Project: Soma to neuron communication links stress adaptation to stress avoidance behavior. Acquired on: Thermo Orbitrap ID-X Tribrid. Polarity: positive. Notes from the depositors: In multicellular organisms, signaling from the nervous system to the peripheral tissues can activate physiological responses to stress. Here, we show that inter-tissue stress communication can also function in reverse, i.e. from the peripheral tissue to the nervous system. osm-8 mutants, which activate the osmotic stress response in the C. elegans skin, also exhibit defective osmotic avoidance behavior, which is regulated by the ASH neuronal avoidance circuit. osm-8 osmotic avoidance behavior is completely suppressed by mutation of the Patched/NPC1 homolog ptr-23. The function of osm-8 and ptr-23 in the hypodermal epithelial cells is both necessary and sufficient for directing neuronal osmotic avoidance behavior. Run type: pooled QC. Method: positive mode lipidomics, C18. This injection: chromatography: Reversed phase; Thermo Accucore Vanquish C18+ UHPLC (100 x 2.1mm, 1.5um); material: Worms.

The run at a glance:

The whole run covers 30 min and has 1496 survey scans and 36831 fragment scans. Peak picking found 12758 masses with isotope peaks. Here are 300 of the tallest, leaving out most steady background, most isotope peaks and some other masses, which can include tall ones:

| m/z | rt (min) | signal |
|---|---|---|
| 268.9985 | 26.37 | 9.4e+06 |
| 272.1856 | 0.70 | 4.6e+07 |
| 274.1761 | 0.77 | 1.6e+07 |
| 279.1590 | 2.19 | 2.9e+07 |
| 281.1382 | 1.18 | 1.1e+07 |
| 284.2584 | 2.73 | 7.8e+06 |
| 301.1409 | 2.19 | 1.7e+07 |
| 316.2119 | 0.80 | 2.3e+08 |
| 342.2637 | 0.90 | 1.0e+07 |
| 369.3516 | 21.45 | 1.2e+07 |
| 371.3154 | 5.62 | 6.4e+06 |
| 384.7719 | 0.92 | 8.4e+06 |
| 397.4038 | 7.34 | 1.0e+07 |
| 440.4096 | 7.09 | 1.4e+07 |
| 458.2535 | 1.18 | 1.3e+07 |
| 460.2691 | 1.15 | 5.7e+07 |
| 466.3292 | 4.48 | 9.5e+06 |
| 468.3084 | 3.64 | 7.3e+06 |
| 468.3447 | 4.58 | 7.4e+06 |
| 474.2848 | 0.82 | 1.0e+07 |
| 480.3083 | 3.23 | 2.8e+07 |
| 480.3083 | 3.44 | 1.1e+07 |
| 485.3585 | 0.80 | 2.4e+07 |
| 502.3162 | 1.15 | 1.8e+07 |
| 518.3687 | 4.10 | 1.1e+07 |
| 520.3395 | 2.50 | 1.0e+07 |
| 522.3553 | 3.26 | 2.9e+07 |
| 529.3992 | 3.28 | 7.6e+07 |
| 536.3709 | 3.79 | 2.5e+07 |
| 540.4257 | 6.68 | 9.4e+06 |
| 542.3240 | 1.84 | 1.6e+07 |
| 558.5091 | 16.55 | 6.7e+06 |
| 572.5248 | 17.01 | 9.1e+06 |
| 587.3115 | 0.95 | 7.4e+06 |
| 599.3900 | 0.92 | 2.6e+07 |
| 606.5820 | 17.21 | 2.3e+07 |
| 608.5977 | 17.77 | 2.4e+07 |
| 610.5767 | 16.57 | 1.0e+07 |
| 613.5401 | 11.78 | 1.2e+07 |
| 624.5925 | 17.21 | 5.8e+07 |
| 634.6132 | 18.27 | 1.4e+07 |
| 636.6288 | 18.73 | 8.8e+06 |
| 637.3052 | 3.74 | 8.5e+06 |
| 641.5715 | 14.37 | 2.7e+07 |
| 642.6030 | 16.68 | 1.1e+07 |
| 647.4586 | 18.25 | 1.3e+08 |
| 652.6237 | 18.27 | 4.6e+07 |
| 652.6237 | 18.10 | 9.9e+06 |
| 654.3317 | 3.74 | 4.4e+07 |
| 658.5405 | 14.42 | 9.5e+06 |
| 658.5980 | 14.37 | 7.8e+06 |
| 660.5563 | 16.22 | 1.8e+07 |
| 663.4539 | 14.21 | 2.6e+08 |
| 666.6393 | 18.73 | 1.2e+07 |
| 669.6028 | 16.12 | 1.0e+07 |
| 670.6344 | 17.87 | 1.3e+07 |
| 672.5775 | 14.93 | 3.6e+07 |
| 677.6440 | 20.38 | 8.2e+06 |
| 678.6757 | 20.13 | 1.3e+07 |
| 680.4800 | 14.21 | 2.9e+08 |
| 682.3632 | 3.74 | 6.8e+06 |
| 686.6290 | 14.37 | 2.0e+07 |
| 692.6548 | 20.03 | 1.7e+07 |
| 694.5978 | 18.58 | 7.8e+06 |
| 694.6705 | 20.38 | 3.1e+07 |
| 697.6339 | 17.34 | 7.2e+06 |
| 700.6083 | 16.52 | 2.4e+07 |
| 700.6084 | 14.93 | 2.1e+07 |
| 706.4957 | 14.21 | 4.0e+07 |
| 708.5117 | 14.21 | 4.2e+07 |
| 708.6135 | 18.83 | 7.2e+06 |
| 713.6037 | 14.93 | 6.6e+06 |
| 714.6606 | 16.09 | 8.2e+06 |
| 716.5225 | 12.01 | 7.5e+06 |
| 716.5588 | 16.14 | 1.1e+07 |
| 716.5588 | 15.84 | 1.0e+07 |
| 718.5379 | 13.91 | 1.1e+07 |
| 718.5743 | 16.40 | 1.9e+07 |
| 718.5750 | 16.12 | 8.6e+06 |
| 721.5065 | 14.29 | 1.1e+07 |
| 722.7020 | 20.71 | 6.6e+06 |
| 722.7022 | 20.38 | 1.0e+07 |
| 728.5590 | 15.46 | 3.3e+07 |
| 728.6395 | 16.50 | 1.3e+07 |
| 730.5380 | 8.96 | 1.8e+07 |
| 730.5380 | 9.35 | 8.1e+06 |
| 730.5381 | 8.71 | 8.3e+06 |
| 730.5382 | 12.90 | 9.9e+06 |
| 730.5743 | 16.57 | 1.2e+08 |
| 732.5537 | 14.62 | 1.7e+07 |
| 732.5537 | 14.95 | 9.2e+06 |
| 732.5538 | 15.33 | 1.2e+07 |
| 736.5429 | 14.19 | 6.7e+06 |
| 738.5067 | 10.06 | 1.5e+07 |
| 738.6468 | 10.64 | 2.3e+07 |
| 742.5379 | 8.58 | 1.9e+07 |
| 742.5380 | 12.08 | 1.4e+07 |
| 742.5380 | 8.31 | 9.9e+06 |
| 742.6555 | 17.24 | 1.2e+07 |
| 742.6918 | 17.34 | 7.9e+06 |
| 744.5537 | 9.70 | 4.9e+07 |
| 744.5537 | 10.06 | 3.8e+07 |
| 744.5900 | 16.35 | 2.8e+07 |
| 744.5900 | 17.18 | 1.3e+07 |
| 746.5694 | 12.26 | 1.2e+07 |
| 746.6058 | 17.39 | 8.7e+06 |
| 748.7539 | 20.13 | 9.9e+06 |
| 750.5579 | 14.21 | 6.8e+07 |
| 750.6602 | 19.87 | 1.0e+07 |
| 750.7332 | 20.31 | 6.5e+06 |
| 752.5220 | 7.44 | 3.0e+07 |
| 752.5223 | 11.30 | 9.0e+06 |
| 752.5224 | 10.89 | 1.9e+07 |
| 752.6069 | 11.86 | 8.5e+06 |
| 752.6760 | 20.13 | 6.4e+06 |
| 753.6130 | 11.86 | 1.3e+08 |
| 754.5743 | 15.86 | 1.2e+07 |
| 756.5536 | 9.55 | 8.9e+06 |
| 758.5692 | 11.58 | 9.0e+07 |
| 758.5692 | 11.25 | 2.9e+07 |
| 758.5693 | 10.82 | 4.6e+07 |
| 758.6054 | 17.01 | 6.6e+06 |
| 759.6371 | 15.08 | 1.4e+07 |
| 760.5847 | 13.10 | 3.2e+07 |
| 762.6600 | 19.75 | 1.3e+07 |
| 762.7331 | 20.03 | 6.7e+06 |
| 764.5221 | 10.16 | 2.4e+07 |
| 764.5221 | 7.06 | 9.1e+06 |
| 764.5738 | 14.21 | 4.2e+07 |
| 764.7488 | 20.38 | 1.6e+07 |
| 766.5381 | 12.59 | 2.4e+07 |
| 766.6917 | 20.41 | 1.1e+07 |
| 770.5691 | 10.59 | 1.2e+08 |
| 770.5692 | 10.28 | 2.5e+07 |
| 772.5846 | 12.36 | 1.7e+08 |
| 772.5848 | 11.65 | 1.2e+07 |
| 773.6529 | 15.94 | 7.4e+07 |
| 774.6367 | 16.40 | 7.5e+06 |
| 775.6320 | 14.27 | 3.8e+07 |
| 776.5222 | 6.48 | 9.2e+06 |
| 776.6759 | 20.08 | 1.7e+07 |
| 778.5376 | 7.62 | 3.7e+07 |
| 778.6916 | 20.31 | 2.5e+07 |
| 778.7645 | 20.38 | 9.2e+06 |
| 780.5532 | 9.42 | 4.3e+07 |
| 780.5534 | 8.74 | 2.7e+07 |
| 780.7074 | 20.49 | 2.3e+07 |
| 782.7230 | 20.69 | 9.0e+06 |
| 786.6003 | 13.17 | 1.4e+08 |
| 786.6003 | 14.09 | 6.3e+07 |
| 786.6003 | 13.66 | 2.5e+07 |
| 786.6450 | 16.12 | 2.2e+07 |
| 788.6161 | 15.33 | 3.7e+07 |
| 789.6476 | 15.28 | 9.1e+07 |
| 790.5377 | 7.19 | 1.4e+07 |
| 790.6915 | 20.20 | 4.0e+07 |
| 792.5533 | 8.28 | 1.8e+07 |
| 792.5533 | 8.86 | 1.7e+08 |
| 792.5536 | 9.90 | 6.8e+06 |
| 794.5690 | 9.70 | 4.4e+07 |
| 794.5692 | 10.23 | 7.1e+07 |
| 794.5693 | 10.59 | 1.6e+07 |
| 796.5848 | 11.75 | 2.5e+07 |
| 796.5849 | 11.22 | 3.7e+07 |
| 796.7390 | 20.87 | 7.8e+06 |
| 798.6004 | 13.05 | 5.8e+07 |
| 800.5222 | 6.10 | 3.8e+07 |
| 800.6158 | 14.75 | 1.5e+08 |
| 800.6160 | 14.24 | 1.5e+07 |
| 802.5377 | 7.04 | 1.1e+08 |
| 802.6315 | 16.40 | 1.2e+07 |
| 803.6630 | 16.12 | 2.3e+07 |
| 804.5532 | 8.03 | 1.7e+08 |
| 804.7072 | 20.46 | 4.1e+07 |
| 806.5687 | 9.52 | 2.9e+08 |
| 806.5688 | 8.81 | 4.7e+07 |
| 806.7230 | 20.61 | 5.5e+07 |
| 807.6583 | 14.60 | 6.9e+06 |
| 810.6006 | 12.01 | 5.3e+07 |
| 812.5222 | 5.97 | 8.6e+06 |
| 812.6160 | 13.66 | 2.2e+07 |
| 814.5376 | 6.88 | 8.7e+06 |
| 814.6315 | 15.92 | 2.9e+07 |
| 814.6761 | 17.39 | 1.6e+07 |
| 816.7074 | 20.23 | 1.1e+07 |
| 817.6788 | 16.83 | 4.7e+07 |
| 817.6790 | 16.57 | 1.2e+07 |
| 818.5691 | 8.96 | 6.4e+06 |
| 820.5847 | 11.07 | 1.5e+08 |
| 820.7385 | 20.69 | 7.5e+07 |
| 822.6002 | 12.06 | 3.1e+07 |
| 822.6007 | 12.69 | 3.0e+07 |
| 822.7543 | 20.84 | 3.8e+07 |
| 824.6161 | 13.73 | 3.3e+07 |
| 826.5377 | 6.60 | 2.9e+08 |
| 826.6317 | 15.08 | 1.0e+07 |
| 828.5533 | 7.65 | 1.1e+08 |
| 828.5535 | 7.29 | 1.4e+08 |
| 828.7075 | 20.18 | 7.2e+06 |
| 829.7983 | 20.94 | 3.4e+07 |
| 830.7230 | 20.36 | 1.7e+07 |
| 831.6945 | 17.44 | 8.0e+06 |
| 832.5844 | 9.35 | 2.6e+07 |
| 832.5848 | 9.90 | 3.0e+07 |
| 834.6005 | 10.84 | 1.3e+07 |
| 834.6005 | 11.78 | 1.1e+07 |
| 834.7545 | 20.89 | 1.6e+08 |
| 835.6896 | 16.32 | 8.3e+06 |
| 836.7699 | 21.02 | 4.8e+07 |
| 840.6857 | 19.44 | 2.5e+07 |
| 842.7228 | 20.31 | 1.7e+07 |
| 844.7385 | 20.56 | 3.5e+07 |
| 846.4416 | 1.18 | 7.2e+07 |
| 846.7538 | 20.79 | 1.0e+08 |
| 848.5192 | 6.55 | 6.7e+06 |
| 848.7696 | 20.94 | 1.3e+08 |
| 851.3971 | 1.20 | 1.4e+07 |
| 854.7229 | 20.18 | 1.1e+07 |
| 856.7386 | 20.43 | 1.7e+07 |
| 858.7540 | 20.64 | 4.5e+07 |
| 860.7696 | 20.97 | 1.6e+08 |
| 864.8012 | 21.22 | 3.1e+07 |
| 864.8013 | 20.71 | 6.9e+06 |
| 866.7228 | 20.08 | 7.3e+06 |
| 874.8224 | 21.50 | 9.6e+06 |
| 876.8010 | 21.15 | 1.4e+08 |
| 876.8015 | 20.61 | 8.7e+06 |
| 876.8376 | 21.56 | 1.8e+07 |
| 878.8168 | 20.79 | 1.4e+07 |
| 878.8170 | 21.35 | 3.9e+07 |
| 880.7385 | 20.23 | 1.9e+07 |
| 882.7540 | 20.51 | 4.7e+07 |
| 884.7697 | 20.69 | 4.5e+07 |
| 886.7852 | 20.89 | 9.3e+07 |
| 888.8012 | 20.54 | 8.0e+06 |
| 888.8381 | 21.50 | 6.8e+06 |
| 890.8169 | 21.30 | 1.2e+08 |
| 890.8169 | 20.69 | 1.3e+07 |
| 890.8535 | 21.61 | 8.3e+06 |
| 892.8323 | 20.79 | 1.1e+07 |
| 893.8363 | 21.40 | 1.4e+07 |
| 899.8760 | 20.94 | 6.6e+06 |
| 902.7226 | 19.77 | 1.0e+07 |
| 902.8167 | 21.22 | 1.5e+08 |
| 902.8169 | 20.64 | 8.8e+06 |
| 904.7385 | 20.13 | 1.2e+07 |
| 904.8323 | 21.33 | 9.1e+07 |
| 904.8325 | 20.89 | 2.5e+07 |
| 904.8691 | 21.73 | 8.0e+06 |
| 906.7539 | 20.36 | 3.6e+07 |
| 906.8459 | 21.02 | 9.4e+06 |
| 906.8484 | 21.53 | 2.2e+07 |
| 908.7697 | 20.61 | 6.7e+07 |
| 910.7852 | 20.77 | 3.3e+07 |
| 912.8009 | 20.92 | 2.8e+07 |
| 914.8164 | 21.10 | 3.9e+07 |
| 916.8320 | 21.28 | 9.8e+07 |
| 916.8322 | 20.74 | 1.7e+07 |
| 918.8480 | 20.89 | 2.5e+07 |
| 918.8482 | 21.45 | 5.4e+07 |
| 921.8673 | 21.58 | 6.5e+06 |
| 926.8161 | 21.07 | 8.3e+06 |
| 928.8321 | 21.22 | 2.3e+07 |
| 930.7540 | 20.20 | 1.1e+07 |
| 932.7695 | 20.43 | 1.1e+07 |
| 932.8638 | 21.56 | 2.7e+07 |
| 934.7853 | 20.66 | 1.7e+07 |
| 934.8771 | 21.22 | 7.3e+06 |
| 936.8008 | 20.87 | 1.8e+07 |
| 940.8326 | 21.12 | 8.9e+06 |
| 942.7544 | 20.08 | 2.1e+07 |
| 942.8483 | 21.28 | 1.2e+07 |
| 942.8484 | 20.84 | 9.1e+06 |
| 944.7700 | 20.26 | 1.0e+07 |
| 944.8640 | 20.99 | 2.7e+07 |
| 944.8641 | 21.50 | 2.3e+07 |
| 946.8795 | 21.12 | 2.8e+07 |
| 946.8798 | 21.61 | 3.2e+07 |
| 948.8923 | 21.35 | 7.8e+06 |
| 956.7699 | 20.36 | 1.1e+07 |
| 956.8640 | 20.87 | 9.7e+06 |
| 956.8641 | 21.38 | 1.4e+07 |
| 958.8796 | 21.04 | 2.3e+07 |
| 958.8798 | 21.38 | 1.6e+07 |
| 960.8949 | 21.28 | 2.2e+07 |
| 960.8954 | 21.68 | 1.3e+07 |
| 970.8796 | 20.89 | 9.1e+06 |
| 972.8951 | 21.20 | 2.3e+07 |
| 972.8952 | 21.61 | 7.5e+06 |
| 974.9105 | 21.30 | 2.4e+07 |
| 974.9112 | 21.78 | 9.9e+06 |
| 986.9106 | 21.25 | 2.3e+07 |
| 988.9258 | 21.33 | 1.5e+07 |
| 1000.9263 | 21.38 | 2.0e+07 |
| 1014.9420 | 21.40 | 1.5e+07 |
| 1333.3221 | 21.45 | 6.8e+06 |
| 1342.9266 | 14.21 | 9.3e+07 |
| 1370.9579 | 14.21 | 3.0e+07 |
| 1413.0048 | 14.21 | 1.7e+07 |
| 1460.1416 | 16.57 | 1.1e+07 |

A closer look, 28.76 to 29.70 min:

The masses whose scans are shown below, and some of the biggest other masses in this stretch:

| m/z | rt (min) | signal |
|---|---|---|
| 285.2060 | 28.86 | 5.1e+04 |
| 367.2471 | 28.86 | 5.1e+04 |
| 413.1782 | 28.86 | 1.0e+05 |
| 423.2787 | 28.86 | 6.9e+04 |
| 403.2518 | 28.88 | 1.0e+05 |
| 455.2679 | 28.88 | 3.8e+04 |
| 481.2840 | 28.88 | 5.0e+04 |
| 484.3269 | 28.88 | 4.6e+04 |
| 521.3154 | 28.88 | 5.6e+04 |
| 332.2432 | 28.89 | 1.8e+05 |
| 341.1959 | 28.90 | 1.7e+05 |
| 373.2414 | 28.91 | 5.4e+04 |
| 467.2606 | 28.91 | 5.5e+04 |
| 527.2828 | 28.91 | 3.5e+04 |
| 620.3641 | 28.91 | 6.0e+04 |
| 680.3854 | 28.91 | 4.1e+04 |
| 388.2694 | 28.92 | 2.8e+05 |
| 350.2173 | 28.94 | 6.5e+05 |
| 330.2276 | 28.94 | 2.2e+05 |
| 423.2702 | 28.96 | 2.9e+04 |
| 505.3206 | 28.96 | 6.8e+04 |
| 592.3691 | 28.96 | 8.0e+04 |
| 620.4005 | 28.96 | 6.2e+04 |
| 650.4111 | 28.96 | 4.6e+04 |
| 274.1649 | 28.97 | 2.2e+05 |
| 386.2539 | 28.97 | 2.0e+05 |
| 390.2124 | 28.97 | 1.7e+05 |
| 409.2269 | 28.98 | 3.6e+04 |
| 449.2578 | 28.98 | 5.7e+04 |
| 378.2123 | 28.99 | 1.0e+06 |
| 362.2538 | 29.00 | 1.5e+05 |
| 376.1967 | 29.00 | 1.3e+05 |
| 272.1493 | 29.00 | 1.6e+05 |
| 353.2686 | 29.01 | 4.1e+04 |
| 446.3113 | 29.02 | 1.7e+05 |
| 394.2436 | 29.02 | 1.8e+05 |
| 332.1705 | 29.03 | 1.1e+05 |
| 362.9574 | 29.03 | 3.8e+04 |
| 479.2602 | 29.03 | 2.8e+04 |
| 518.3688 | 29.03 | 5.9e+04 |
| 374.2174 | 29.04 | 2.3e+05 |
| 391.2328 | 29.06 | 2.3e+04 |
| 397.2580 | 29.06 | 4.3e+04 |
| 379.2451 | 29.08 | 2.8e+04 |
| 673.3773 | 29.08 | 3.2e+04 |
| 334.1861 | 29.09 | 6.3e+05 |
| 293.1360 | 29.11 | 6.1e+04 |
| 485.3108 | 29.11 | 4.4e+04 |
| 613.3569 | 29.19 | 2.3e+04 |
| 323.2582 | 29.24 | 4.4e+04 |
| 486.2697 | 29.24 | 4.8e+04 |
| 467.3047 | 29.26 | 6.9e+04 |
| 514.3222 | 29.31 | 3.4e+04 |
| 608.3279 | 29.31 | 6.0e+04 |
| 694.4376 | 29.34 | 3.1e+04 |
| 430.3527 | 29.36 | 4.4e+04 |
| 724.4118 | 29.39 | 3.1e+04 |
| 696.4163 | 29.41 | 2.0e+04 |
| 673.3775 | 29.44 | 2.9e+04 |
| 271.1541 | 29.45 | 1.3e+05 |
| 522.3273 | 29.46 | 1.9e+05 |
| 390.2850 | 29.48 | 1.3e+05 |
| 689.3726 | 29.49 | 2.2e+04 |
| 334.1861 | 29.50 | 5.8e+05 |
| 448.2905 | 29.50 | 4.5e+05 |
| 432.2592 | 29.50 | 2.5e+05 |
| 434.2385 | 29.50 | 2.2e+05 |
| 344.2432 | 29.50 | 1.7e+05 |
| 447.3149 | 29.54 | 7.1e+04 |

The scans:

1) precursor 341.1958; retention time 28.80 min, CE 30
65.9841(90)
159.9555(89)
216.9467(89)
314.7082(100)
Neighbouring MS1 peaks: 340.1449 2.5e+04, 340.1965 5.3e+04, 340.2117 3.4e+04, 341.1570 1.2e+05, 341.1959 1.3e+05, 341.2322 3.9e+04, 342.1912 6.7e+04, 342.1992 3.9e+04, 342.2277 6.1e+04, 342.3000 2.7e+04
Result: Tentative composition C18H29O6+. This scan alone may not settle the call. Some main peaks are unassigned, so the spectrum may be mixed. The spectrum may be mixed.

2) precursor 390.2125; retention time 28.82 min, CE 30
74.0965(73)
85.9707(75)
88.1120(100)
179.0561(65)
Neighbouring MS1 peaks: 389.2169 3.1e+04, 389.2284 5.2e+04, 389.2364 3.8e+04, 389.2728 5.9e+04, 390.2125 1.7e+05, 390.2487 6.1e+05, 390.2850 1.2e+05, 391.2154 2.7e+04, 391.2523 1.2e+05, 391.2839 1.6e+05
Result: Tentative composition C18H32NO8+. This scan alone may not settle the call. The spectrum may be mixed.

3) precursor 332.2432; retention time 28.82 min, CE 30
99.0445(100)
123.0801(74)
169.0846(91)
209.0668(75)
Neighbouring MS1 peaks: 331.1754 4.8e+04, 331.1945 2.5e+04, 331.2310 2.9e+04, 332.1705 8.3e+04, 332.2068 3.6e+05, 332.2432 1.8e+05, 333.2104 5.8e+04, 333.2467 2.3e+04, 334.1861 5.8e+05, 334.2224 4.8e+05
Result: Tentative composition C17H34NO5+. This scan alone may not settle the call. The spectrum may be mixed.
Peak assignments:
123.0801 C8H11O+
99.0445 C5H7O2+

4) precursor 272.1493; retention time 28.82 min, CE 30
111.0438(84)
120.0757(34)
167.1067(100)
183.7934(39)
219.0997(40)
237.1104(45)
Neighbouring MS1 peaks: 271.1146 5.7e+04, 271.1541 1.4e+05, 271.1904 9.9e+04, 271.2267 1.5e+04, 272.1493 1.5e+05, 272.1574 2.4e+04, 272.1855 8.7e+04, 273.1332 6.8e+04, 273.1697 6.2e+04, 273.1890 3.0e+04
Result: Tentative composition C13H22NO5+. This scan alone may not settle the call.
Peak assignments:
167.1067 C10H15O2+
111.0438 C6H7O2+

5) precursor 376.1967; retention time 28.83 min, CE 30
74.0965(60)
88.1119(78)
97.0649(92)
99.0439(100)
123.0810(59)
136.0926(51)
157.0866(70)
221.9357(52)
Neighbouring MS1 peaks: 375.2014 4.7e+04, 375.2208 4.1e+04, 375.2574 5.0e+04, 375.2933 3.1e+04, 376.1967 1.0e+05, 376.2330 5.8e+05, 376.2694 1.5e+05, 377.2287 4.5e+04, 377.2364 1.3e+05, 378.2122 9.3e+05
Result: Tentative composition C17H30NO8+. The spectrum may be mixed.
Peak assignments:
157.0866 C8H13O3+
123.0810 C8H11O+
99.0439 C5H7O2+
97.0649 C6H9O+
88.1119 C5H14N+
74.0965 C4H12N+

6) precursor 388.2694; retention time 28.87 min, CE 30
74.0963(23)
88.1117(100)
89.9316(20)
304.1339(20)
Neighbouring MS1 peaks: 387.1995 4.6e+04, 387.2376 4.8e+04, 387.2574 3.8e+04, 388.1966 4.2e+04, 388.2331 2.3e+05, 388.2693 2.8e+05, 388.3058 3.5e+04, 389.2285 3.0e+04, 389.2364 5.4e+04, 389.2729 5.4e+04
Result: Tentative composition C20H38NO6+. The spectrum may be mixed.
Peak assignments:
88.1117 C5H14N+
74.0963 C4H12N+

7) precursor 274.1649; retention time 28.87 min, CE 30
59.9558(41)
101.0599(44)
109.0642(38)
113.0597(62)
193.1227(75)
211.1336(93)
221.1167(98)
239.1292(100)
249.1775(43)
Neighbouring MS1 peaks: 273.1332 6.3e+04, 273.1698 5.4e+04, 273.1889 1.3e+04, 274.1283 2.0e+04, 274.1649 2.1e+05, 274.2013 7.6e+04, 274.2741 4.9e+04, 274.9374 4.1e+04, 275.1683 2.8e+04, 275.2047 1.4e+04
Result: Ion C13H24NO5+, likely [M+NH4]+ of C13H20O5; structure open. The spectrum may be mixed.
Peak assignments:
221.1167 C13H17O3+ (loss of 2 H2O + NH3)
193.1227 C12H17O2+
113.0597 C6H9O2+
109.0642 C7H9O+
101.0599 C5H9O2+

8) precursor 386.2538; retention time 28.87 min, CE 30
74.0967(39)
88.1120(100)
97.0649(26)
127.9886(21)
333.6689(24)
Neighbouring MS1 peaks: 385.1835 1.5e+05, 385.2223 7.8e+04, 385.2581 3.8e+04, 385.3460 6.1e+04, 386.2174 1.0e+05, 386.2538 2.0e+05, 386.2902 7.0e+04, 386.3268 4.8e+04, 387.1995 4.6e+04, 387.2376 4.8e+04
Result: Tentative composition C20H36NO6+. The spectrum may be mixed.
Peak assignments:
97.0649 C6H9O+
88.1120 C5H14N+
74.0967 C4H12N+

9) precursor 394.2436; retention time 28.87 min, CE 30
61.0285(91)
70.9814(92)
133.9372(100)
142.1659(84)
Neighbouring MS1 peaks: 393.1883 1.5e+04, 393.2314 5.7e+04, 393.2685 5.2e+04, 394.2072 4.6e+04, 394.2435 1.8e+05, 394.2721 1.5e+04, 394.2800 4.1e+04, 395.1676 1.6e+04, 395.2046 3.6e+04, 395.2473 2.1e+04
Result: Tentative composition C18H36NO8+. This ion alone may not settle the call. Some main peaks are unassigned, so the spectrum may be mixed.

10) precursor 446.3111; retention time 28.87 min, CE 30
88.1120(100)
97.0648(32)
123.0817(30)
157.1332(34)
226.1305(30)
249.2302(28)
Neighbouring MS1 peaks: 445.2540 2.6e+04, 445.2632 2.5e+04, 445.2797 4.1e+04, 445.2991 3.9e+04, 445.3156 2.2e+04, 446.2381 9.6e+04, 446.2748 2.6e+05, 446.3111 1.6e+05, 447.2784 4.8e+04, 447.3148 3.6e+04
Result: Tentative composition C23H44NO7+. This scan alone may not settle the call. The spectrum may be mixed.
Peak assignments:
97.0648 C6H9O+
88.1120 C5H14N+

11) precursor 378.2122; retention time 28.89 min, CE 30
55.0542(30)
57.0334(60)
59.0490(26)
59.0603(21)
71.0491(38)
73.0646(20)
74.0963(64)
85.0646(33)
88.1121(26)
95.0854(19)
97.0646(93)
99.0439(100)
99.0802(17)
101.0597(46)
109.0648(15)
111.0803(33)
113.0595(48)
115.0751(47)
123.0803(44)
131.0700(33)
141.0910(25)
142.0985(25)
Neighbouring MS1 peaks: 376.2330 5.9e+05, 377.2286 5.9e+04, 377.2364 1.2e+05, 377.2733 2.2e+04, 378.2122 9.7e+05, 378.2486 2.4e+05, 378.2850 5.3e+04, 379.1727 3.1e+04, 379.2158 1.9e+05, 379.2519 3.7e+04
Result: Ion formula C17H32NO8+; adduct and structure open.
Peak assignments:
141.0910 C8H13O2+
131.0700 C6H11O3+
123.0803 C8H11O+
115.0751 C6H11O2+
113.0595 C6H9O2+
111.0803 C7H11O+
109.0648 C7H9O+
101.0597 C5H9O2+
99.0802 C6H11O+
99.0439 C5H7O2+
97.0646 C6H9O+
95.0854 C7H11+
85.0646 C5H9O+
73.0646 C4H9O+
71.0491 C4H7O+
59.0490 C3H7O+
57.0334 C3H5O+
55.0542 C4H7+

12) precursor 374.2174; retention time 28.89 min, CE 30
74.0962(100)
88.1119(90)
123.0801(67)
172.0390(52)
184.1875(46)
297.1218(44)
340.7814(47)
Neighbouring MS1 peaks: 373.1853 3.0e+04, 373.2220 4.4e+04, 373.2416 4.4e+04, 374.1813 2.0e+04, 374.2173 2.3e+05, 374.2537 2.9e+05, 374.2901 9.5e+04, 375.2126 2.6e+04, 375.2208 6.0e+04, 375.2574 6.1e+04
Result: Tentative composition C18H32NO7+. This scan alone may not settle the call. The spectrum may be mixed.
Peak assignments:
172.0390 C10H6NO2+
123.0801 C8H11O+
88.1119 C5H14N+
74.0962 C4H12N+

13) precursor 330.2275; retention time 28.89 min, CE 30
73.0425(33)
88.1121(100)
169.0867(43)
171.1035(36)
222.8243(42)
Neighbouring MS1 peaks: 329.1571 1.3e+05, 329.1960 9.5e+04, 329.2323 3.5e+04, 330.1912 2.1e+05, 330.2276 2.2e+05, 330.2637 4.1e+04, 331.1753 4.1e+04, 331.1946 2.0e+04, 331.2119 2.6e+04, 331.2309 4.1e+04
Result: Tentative composition C17H32NO5+. The spectrum may be mixed.
Peak assignments:
171.1035 C12H13N+•
88.1121 C5H14N+

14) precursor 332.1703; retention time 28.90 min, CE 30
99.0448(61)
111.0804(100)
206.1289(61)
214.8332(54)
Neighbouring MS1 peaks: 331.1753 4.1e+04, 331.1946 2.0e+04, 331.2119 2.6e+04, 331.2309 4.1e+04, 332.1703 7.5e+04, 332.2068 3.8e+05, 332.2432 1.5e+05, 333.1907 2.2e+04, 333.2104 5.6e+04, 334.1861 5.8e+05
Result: Tentative composition C15H26NO7+. This scan alone may not settle the call. The spectrum may be mixed.
Peak assignments:
206.1289 C13H18O2+•
111.0804 C7H11O+
99.0448 C5H7O2+

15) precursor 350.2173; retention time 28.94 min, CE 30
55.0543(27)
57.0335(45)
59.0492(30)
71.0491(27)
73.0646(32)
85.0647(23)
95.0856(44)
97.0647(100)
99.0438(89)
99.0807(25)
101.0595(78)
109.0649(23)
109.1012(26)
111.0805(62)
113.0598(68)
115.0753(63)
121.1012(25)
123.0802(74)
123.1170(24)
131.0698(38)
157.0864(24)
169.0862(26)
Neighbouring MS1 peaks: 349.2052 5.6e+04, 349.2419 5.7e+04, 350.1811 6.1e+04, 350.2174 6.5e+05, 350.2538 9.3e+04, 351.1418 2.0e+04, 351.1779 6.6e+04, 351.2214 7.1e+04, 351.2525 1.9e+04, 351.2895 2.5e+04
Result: Ion formula C16H32NO7+; adduct and structure open.
Peak assignments:
169.0862 C9H13O3+
157.0864 C8H13O3+
131.0698 C6H11O3+
123.1170 C9H15+
123.0802 C8H11O+
121.1012 C9H13+
115.0753 C6H11O2+
113.0598 C6H9O2+
111.0805 C7H11O+
109.1012 C8H13+
109.0649 C7H9O+
101.0595 C5H9O2+
99.0807 C6H11O+
99.0438 C5H7O2+
97.0647 C6H9O+
95.0856 C7H11+
85.0647 C5H9O+
73.0646 C4H9O+
71.0491 C4H7O+
59.0492 C3H7O+
57.0335 C3H5O+
55.0543 C4H7+

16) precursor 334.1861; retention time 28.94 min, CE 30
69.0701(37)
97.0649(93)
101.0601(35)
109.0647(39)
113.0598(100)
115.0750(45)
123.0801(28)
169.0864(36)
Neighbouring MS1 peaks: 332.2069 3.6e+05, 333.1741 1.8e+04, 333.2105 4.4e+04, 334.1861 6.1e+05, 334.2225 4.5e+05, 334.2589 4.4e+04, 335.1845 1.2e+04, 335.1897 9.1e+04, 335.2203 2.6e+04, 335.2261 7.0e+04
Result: Ion formula C15H28NO7+; adduct and structure open.
Peak assignments:
169.0864 C9H13O3+
123.0801 C8H11O+
115.0750 C6H11O2+
113.0598 C6H9O2+
109.0647 C7H9O+
101.0601 C5H9O2+
97.0649 C6H9O+
69.0701 C5H9+

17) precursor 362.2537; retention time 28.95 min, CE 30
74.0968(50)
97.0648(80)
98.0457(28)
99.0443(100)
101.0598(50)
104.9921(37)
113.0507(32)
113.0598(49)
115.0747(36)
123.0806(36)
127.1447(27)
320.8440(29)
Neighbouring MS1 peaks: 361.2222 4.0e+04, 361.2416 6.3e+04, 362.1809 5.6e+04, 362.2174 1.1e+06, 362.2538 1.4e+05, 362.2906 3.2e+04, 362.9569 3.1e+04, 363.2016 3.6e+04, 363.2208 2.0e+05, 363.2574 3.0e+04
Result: Ion formula C18H36NO6+; adduct and structure open.
Peak assignments:
123.0806 C8H11O+
115.0747 C6H11O2+
113.0598 C6H9O2+
101.0598 C5H9O2+
99.0443 C5H7O2+
97.0648 C6H9O+
74.0968 C4H12N+

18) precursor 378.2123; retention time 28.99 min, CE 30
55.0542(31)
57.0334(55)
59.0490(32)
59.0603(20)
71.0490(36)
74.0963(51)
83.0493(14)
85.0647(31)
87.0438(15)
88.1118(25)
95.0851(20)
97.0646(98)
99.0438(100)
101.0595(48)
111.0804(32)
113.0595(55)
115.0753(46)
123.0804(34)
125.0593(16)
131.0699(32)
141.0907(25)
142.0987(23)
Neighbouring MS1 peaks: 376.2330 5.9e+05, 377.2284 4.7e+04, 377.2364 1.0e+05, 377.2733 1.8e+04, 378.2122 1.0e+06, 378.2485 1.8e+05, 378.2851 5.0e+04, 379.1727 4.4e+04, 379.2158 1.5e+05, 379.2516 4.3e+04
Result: Ion formula C17H32NO8+; adduct and structure open.
Peak assignments:
141.0907 C8H13O2+
131.0699 C6H11O3+
125.0593 C7H9O2+
123.0804 C8H11O+
115.0753 C6H11O2+
113.0595 C6H9O2+
111.0804 C7H11O+
101.0595 C5H9O2+
99.0438 C5H7O2+
97.0646 C6H9O+
95.0851 C7H11+
87.0438 C4H7O2+
85.0647 C5H9O+
83.0493 C5H7O+
71.0490 C4H7O+
59.0490 C3H7O+
57.0334 C3H5O+
55.0542 C4H7+

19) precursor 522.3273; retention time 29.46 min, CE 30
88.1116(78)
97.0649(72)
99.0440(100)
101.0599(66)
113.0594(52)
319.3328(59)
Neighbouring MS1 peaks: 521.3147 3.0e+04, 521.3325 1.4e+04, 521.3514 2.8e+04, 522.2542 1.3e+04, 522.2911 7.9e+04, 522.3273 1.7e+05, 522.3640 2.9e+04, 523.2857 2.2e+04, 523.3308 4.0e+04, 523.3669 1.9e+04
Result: Level 4: C25H48NO10+.
Peak assignments:
113.0594 C6H9O2+
101.0599 C5H9O2+
99.0440 C5H7O2+
97.0649 C6H9O+

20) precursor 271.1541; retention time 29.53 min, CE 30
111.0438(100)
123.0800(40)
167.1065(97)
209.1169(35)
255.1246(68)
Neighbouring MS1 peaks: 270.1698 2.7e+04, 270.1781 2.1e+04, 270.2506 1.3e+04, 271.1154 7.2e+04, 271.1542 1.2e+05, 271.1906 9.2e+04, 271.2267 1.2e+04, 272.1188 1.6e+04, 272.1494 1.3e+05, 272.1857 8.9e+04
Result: Tentative composition C14H23O5+. This ion alone may not settle the call. The spectrum may be mixed.
Peak assignments:
209.1169 C12H17O3+ (loss of C2H6O2)
167.1065 C10H15O2+
123.0800 C8H11O+
111.0438 C6H7O2+

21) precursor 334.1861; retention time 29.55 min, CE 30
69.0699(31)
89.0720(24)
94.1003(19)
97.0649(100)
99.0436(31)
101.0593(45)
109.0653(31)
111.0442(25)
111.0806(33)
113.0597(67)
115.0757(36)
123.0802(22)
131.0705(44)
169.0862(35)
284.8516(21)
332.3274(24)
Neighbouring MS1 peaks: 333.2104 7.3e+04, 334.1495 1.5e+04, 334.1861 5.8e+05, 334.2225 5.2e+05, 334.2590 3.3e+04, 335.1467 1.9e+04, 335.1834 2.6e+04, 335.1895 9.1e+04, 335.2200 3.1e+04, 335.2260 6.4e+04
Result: Ion C15H28NO7+, likely [M+NH4]+ of C15H24O7; structure open. The spectrum may be mixed.
Peak assignments:
169.0862 C9H13O3+
131.0705 C6H11O3+
123.0802 C8H11O+
115.0757 C6H11O2+
113.0597 C6H9O2+
111.0806 C7H11O+
111.0442 C6H7O2+
109.0653 C7H9O+
101.0593 C5H9O2+
99.0436 C5H7O2+
97.0649 C6H9O+
69.0699 C5H9+

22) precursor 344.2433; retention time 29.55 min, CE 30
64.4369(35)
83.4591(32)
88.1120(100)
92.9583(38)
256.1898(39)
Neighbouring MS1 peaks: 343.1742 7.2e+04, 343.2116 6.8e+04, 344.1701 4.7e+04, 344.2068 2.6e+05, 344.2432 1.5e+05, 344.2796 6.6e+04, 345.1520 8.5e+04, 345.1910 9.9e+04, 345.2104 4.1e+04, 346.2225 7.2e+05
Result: Tentative composition C18H34NO5+. The spectrum may be mixed.
Peak assignments:
256.1898 C14H26NO3+ (loss of C4H8O2)
88.1120 C5H14N+

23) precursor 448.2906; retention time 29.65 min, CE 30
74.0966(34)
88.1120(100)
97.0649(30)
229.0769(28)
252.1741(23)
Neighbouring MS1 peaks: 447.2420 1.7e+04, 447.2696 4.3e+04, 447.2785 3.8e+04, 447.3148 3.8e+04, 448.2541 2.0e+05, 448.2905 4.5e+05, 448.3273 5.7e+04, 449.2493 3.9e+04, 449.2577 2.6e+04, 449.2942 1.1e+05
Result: Tentative composition C22H42NO8+. This scan alone may not settle the call.
Peak assignments:
97.0649 C6H9O+
88.1120 C5H14N+
74.0966 C4H12N+

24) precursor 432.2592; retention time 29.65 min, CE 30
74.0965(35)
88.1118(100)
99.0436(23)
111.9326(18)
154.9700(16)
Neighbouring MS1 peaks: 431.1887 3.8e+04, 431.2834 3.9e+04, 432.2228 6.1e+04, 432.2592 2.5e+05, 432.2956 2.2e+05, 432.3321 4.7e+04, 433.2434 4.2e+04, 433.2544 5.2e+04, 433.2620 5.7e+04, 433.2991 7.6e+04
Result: Fragments with one fitting formula: 99.0436 C5H7O2+, 88.1118 C5H14N+, 74.0965 C4H12N+. No formula scored well. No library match. The spectrum may be mixed.

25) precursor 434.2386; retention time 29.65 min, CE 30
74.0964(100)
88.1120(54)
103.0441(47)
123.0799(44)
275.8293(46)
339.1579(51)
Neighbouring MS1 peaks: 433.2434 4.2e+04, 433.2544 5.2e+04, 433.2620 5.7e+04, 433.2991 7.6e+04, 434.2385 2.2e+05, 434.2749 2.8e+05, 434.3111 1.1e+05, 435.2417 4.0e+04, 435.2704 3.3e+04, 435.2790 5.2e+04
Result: Tentative composition C20H36NO9+. This scan alone may not settle the call. The spectrum may be mixed.
Peak assignments:
123.0799 C8H11O+
88.1120 C5H14N+
74.0964 C4H12N+

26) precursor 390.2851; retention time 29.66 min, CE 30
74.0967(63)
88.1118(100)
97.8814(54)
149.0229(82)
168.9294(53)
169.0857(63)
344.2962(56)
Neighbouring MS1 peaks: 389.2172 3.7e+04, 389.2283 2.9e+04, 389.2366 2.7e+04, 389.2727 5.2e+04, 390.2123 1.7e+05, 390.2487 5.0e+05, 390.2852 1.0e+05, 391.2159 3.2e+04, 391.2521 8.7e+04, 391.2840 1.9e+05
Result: Tentative composition C20H40NO6+. This scan alone may not settle the call. The spectrum may be mixed.
Peak assignments:
169.0857 C9H13O3+
149.0229 C8H5O3+
88.1118 C5H14N+
74.0967 C4H12N+

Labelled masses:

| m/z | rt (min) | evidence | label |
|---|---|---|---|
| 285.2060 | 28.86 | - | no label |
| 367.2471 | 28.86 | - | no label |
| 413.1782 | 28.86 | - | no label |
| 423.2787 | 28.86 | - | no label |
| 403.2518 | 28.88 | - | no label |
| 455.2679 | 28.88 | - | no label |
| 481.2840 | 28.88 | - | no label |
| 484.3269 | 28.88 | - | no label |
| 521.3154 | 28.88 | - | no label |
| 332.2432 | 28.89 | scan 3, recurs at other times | tentatively C17H34NO5+ (the spectrum may be mixed) (perhaps background, or a peak's tail) |
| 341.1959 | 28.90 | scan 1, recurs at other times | tentatively C18H29O6+ (the spectrum may be mixed) (perhaps background, or a peak's tail) |
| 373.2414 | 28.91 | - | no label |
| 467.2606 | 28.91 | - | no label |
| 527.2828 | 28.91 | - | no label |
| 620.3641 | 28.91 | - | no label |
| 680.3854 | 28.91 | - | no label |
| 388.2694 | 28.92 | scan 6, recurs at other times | tentatively C20H38NO6+ (the spectrum may be mixed) (perhaps background, or a peak's tail) |
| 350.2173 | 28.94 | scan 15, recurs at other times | C16H32NO7+ (perhaps background, or a peak's tail) |
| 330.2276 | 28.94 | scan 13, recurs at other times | tentatively C17H32NO5+ (the spectrum may be mixed) (perhaps background, or a peak's tail) |
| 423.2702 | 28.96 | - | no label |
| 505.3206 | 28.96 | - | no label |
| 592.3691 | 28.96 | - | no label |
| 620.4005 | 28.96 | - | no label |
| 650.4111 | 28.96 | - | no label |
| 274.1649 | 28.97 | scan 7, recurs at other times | probably C13H20O5 [M+NH4]+ (the spectrum may be mixed) (perhaps background, or a peak's tail) |
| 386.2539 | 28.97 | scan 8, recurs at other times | tentatively C20H36NO6+ (the spectrum may be mixed) (perhaps background, or a peak's tail) |
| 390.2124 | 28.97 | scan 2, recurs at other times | tentatively C18H32NO8+ (the spectrum may be mixed) (perhaps background, or a peak's tail) |
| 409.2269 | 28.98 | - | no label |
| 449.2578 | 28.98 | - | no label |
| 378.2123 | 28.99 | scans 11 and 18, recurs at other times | C17H32NO8+ (perhaps background, or a peak's tail) |
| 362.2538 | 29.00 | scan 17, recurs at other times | C18H36NO6+ (perhaps background, or a peak's tail) |
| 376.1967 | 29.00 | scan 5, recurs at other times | tentatively C17H30NO8+ (the spectrum may be mixed) (perhaps background, or a peak's tail) |
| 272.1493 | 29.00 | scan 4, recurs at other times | tentatively C13H22NO5+ (perhaps background, or a peak's tail) |
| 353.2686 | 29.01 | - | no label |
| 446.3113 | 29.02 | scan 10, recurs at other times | tentatively C23H44NO7+ (the spectrum may be mixed) (perhaps background, or a peak's tail) |
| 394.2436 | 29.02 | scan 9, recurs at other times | tentatively C18H36NO8+ (the spectrum may be mixed) (perhaps background, or a peak's tail) |
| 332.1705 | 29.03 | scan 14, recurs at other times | tentatively C15H26NO7+ (the spectrum may be mixed) (perhaps background, or a peak's tail) |
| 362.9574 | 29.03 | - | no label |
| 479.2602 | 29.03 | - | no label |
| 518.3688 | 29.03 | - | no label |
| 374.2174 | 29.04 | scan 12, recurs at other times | tentatively C18H32NO7+ (the spectrum may be mixed) (perhaps background, or a peak's tail) |
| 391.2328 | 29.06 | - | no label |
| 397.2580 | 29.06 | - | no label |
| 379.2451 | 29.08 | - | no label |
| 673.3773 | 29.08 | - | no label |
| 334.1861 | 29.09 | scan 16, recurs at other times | C15H28NO7+ (perhaps background, or a peak's tail) |
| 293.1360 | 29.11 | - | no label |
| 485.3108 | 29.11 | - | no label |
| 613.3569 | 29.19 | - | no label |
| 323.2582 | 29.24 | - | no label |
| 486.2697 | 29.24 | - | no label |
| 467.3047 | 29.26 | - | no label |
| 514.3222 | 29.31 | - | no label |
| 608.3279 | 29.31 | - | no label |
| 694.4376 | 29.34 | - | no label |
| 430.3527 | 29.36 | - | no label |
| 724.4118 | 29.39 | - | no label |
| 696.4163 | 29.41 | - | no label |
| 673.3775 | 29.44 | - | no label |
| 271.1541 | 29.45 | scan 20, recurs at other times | tentatively C14H23O5+ (the spectrum may be mixed) (perhaps background, or a peak's tail) |
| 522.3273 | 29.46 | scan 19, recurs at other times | C25H48NO10+ (perhaps background, or a peak's tail) |
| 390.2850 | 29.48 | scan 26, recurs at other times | tentatively C20H40NO6+ (the spectrum may be mixed) (perhaps background, or a peak's tail) |
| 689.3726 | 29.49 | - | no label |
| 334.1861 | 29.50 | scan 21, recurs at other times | probably C15H24O7 [M+NH4]+ (the spectrum may be mixed) (perhaps background, or a peak's tail) |
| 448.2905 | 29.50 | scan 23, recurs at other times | tentatively C22H42NO8+ (perhaps background, or a peak's tail) |
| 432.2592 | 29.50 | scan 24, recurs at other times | no label (perhaps background, or a peak's tail) |
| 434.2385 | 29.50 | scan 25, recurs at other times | tentatively C20H36NO9+ (the spectrum may be mixed) (perhaps background, or a peak's tail) |
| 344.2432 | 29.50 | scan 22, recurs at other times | tentatively C18H34NO5+ (the spectrum may be mixed) (perhaps background, or a peak's tail) |
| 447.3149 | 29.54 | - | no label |